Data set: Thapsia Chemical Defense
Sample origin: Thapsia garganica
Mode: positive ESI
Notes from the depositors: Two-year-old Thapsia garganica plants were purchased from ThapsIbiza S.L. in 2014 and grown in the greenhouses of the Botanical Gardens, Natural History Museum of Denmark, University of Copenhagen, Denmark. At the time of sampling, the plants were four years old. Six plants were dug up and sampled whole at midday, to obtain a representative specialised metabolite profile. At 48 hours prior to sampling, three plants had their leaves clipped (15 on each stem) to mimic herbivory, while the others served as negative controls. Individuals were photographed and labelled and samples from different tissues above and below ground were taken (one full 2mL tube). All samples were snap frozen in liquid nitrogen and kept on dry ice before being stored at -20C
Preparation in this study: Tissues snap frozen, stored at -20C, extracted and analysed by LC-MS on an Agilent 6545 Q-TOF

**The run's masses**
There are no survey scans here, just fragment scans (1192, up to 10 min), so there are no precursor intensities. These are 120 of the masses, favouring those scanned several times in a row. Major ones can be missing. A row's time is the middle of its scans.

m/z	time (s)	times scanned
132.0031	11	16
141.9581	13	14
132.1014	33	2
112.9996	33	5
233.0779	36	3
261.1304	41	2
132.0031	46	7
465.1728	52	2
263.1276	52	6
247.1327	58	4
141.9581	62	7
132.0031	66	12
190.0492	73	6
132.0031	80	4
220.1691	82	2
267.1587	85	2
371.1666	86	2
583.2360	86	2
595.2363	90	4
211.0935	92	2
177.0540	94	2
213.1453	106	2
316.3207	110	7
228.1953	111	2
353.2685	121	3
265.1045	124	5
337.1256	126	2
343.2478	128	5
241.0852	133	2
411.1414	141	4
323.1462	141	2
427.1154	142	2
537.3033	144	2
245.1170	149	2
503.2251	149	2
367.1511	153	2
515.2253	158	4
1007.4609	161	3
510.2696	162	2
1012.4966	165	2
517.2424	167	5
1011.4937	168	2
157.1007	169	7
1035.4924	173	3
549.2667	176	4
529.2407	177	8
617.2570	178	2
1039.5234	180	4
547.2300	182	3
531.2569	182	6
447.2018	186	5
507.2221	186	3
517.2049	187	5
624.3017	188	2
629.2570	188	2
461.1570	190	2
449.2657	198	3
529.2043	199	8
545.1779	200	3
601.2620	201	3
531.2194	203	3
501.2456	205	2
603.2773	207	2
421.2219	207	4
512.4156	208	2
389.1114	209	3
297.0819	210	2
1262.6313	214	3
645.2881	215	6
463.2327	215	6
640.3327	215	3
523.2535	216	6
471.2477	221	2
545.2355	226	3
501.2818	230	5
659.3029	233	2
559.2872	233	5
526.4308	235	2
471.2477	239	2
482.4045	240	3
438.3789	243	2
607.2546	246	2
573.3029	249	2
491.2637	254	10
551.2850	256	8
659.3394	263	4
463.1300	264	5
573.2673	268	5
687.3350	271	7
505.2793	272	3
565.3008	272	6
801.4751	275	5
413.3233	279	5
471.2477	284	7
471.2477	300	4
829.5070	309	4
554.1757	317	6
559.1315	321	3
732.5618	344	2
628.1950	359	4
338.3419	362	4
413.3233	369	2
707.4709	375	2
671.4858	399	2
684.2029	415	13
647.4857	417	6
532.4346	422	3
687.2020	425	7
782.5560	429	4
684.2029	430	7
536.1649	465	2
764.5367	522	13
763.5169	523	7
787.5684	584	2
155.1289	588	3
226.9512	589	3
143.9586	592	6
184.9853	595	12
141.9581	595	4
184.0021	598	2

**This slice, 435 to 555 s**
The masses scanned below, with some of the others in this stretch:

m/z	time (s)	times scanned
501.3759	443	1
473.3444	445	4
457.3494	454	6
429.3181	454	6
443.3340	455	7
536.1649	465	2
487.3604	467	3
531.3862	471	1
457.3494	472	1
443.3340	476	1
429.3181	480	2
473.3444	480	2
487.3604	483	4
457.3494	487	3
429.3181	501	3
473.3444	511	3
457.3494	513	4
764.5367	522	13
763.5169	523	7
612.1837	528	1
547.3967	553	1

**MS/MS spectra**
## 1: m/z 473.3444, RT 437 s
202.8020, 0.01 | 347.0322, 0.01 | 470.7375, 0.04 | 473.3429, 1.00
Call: Tentative composition C24H50NaO7+. This scan alone may not settle the call.

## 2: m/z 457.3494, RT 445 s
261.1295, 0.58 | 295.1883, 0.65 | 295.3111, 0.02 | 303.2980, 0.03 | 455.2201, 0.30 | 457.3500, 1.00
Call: Tentative composition C24H50NaO6+. This scan alone may not settle the call.

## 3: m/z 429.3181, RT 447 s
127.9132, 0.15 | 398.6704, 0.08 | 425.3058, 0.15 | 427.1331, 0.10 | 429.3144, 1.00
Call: Tentative composition C22H46NaO6+. This scan alone may not settle the call.

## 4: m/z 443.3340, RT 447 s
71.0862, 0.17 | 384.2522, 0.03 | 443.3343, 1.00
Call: Tentative composition C23H48NaO6+. This scan alone may not settle the call. Estimated probability 0.75.
Assigned peaks: 71.0862 C5H11+; 443.3343 precursor

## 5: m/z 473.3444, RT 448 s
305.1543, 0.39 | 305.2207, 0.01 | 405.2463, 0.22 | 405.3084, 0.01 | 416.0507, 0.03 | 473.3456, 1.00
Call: [M+Na]+ of C24H50O7; a weak lead is Hexaethylene glycol monododecyl ether, CCCCCCCCCCCCOCCOCCOCCOCCOCCOCCO or something close to it. Estimated probability 0.65.
Assigned peaks: 305.1543 C12H26NaO7+; 473.3456 precursor

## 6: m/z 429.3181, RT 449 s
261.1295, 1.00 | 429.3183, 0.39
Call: Tentative composition C22H46NaO6+. This scan alone may not settle the call. Estimated probability 0.70.
Assigned peaks: 261.1295 C10H22NaO6+; 429.3183 precursor

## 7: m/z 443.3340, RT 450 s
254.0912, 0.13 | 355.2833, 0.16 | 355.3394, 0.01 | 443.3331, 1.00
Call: Tentative composition C23H48NaO6+. This scan alone may not settle the call. Estimated probability 0.70.
Ranked candidates for C23H48O6 [M+Na]+: 17% 2-[2-[2-[2-(2-tridecoxyethoxy)ethoxy]ethoxy]ethoxy]ethanol, CCCCCCCCCCCCCOCCOCCOCCOCCOCCO; 83% something else

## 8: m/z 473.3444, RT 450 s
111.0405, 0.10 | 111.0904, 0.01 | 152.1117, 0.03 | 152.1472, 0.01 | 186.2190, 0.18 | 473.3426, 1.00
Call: Tentative composition C24H50NaO7+. This scan alone may not settle the call.

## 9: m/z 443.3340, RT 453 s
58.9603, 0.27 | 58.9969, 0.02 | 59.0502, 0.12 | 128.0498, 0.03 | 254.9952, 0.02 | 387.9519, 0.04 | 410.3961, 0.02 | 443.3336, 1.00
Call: Tentative composition C23H48NaO6+. This scan alone may not settle the call.

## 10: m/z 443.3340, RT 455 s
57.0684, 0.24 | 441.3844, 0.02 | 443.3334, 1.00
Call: Tentative composition C23H48NaO6+. This scan alone may not settle the call.

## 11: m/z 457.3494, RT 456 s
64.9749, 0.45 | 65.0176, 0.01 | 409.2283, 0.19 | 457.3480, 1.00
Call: Ion formula C24H50NaO6+; adduct and structure open. This scan alone may not settle the call.

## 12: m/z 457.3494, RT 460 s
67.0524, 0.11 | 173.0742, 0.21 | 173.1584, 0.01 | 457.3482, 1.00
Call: Tentative composition C24H50NaO6+. This scan alone may not settle the call.

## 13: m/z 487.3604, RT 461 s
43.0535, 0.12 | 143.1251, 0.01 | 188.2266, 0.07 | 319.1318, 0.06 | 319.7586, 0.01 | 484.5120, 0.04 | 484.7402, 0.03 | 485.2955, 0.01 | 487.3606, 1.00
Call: Tentative composition C25H52NaO7+. This scan alone may not settle the call.

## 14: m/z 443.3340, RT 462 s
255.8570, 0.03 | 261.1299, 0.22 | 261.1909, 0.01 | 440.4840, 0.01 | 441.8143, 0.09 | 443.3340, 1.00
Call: Tentative composition C23H48NaO6+. Estimated probability 0.60.
Ranked candidates for C23H48O6 [M+Na]+: 28% 2-[2-[2-[2-(2-tridecoxyethoxy)ethoxy]ethoxy]ethoxy]ethanol, CCCCCCCCCCCCCOCCOCCOCCOCCOCCO; 72% something else
Assigned peaks: 261.1299 C10H22NaO6+; 443.3340 precursor

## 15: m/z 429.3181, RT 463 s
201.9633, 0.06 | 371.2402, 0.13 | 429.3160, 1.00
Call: C22H46NaO6+; most likely C22H46O6 as [M+Na]+. No structure assigned. Estimated probability 0.89. Class: Organooxygen compounds. This scan alone may not settle the call.
Ranked candidates for C22H46O6 [M+Na]+: 18% Laureth-5, CCCCCCCCCCCCOCCOCCOCCOCCOCCO; 8% CCCCCCCCCCC(C)OCCOCCOCCOCCOCCO; 4% CCCCCCCCC(C)CCOCCOCCOCCOCCOCCO; 70% something else
Assigned peaks: 371.2402 C18H36NaO6+; 429.3160 precursor

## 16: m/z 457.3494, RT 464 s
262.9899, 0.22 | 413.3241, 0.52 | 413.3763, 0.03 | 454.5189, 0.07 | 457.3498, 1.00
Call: Tentative composition C24H50NaO6+. This scan alone may not settle the call.

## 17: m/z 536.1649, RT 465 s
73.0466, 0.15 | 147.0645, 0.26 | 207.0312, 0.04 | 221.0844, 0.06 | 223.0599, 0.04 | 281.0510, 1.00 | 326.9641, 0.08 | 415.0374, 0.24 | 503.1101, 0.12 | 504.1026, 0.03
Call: Reads as siloxane background ion. Estimated probability 0.95.

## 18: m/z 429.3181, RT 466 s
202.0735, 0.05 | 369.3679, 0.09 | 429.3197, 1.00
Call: Ion formula C22H46NaO6+; adduct and structure open. This scan alone may not settle the call.

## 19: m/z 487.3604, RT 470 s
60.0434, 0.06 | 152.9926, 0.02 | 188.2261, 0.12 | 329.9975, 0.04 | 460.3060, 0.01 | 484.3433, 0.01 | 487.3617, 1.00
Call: Tentative composition C25H52NaO7+. This scan alone may not settle the call.

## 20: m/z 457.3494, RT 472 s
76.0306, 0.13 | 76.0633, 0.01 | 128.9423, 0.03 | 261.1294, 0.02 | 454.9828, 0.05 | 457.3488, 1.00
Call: Tentative composition C24H50NaO6+. This scan alone may not settle the call. Estimated probability 0.79.
Ranked candidates for C24H50O6 [M+Na]+: 16% CCCCCCCCCCCCCCOCCOCCOCCOCCOCCO; 84% something else
Assigned peaks: 76.0306 C6H4+•; 261.1294 C10H22NaO6+; 457.3488 precursor

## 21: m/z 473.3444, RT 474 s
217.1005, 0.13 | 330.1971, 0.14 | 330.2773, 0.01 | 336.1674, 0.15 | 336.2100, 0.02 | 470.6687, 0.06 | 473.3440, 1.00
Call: Tentative composition C24H50NaO7+. This scan alone may not settle the call.

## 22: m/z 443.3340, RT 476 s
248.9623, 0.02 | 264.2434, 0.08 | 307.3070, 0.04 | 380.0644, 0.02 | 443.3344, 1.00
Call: Tentative composition C23H48NaO6+. This scan alone may not settle the call. Estimated probability 0.80.
Ranked candidates for C23H48O6 [M+Na]+: 19% 2-[2-[2-[2-(2-tridecoxyethoxy)ethoxy]ethoxy]ethoxy]ethanol, CCCCCCCCCCCCCOCCOCCOCCOCCOCCO; 4% CC(C)CCCCCCCCCCOCCOCCOCCOCCOCCO; 77% something else

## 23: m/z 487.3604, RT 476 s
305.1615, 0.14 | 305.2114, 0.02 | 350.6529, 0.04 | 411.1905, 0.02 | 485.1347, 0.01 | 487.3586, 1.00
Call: Tentative composition C25H52NaO7+. This scan alone may not settle the call.

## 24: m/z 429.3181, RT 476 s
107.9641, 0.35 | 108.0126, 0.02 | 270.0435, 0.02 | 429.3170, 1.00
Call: Tentative composition C22H46NaO6+. This scan alone may not settle the call.

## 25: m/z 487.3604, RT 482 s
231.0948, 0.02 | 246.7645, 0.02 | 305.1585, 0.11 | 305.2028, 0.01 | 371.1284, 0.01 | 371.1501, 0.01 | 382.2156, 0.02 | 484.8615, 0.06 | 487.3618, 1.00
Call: Tentative composition C25H52NaO7+. This scan alone may not settle the call. Estimated probability 0.83.
Ranked candidates for C25H52O7 [M+Na]+: 34% CCCCCCCCCCCCCOCCOCCOCCOCCOCCOCCO; 4% CC(C)CCCCCCCCCCOCCOCCOCCOCCOCCOCCO; 62% something else
Assigned peaks: 305.1585 C12H26NaO7+; 487.3618 precursor

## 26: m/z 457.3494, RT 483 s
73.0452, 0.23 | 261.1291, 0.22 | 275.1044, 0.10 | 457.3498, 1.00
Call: Tentative composition C24H50NaO6+. This scan alone may not settle the call.

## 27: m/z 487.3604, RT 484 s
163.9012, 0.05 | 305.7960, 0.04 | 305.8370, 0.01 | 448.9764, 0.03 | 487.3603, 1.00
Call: Tentative composition C25H52NaO7+. This scan alone may not settle the call.

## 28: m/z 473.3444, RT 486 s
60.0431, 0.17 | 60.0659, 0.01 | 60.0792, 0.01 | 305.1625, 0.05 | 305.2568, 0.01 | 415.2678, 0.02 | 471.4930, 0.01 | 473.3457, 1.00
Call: Tentative composition C24H50NaO7+. This scan alone may not settle the call.

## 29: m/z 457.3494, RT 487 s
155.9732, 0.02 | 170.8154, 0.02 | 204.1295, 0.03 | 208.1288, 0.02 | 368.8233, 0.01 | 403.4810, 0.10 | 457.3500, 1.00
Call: Tentative composition C24H50NaO6+. This scan alone may not settle the call.

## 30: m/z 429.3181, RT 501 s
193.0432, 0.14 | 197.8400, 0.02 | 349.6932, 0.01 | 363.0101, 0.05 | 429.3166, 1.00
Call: Tentative composition C22H46NaO6+. This scan alone may not settle the call.

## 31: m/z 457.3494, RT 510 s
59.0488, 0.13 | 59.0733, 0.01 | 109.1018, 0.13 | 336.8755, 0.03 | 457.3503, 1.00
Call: Tentative composition C24H50NaO6+. This scan alone may not settle the call. Estimated probability 0.67.
Ranked candidates for C24H50O6 [M+Na]+: 24% CCCCCCCCCCCCCCOCCOCCOCCOCCOCCO; 76% something else
Assigned peaks: 59.0488 C3H7O+; 109.1018 C8H13+; 457.3503 precursor

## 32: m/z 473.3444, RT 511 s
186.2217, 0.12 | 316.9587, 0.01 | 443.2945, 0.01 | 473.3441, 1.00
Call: Tentative composition C24H50NaO7+. This scan alone may not settle the call.

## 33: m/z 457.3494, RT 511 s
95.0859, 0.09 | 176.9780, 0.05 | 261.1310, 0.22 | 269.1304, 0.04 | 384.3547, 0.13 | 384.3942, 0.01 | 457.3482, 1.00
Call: Tentative composition C24H50NaO6+. This scan alone may not settle the call. Estimated probability 0.69.
Ranked candidates for C24H50O6 [M+Na]+: 24% CCCCCCCCCCCCCCOCCOCCOCCOCCOCCO; 76% something else
Assigned peaks: 95.0859 C7H11+; 261.1310 C10H22NaO6+; 457.3482 precursor

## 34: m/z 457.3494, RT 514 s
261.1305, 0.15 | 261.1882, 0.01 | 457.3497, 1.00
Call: Tentative composition C24H50NaO6+. This scan alone may not settle the call. Estimated probability 0.70.
Ranked candidates for C24H50O6 [M+Na]+: 24% CCCCCCCCCCCCCCOCCOCCOCCOCCOCCO; 76% something else
Assigned peaks: 261.1305 C10H22NaO6+; 457.3497 precursor

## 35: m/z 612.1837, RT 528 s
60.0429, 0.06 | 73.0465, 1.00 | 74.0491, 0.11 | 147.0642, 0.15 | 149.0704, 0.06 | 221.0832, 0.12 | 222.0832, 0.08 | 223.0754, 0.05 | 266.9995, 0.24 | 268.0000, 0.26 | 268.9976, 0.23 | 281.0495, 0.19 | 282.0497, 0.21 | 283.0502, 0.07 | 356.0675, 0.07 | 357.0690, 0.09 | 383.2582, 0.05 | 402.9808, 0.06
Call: Reads as siloxane background ion. Estimated probability 0.95.

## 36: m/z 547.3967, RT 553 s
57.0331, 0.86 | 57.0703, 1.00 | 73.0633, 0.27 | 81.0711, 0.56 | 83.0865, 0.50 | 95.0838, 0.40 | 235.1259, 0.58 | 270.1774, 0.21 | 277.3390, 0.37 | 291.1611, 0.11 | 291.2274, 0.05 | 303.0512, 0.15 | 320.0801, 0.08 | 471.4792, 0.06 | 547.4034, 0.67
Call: By mass alone: 83.0865 C6H11+, 57.0703 C4H9+, 57.0331 C3H5O+. No confident formula. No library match.

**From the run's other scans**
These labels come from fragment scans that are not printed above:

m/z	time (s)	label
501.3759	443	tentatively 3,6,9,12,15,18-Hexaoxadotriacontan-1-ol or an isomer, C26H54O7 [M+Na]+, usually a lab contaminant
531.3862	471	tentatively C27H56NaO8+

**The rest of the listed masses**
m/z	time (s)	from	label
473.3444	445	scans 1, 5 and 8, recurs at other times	tentatively Hexaethylene glycol monododecyl ether or an isomer, C24H50O7 [M+Na]+, usually a lab contaminant (perhaps background, or a peak's tail)
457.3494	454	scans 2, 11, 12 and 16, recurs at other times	tentatively C24H50NaO6+ (perhaps background, or a peak's tail)
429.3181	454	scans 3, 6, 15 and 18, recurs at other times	probably C22H46O6 [M+Na]+ (perhaps background, or a peak's tail)
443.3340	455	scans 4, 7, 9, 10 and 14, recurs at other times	tentatively C23H48NaO6+ (perhaps background, or a peak's tail)
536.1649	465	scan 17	probably a siloxane background ion
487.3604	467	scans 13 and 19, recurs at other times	tentatively C25H52NaO7+ (perhaps background, or a peak's tail)
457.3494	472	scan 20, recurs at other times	tentatively C24H50NaO6+ (perhaps background, or a peak's tail)
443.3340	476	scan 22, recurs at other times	tentatively C23H48NaO6+ (perhaps background, or a peak's tail)
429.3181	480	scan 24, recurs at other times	tentatively C22H46NaO6+ (perhaps background, or a peak's tail)
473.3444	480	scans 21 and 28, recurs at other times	tentatively C24H50NaO7+ (perhaps background, or a peak's tail)
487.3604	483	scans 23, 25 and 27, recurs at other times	tentatively C25H52NaO7+ (perhaps background, or a peak's tail)
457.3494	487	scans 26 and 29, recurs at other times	tentatively C24H50NaO6+ (perhaps background, or a peak's tail)
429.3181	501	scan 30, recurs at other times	tentatively C22H46NaO6+ (perhaps background, or a peak's tail)
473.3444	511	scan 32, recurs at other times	tentatively C24H50NaO7+ (perhaps background, or a peak's tail)
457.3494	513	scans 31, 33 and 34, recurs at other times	tentatively C24H50NaO6+ (perhaps background, or a peak's tail)
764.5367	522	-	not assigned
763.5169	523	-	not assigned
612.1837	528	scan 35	probably a siloxane background ion
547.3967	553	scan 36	not assigned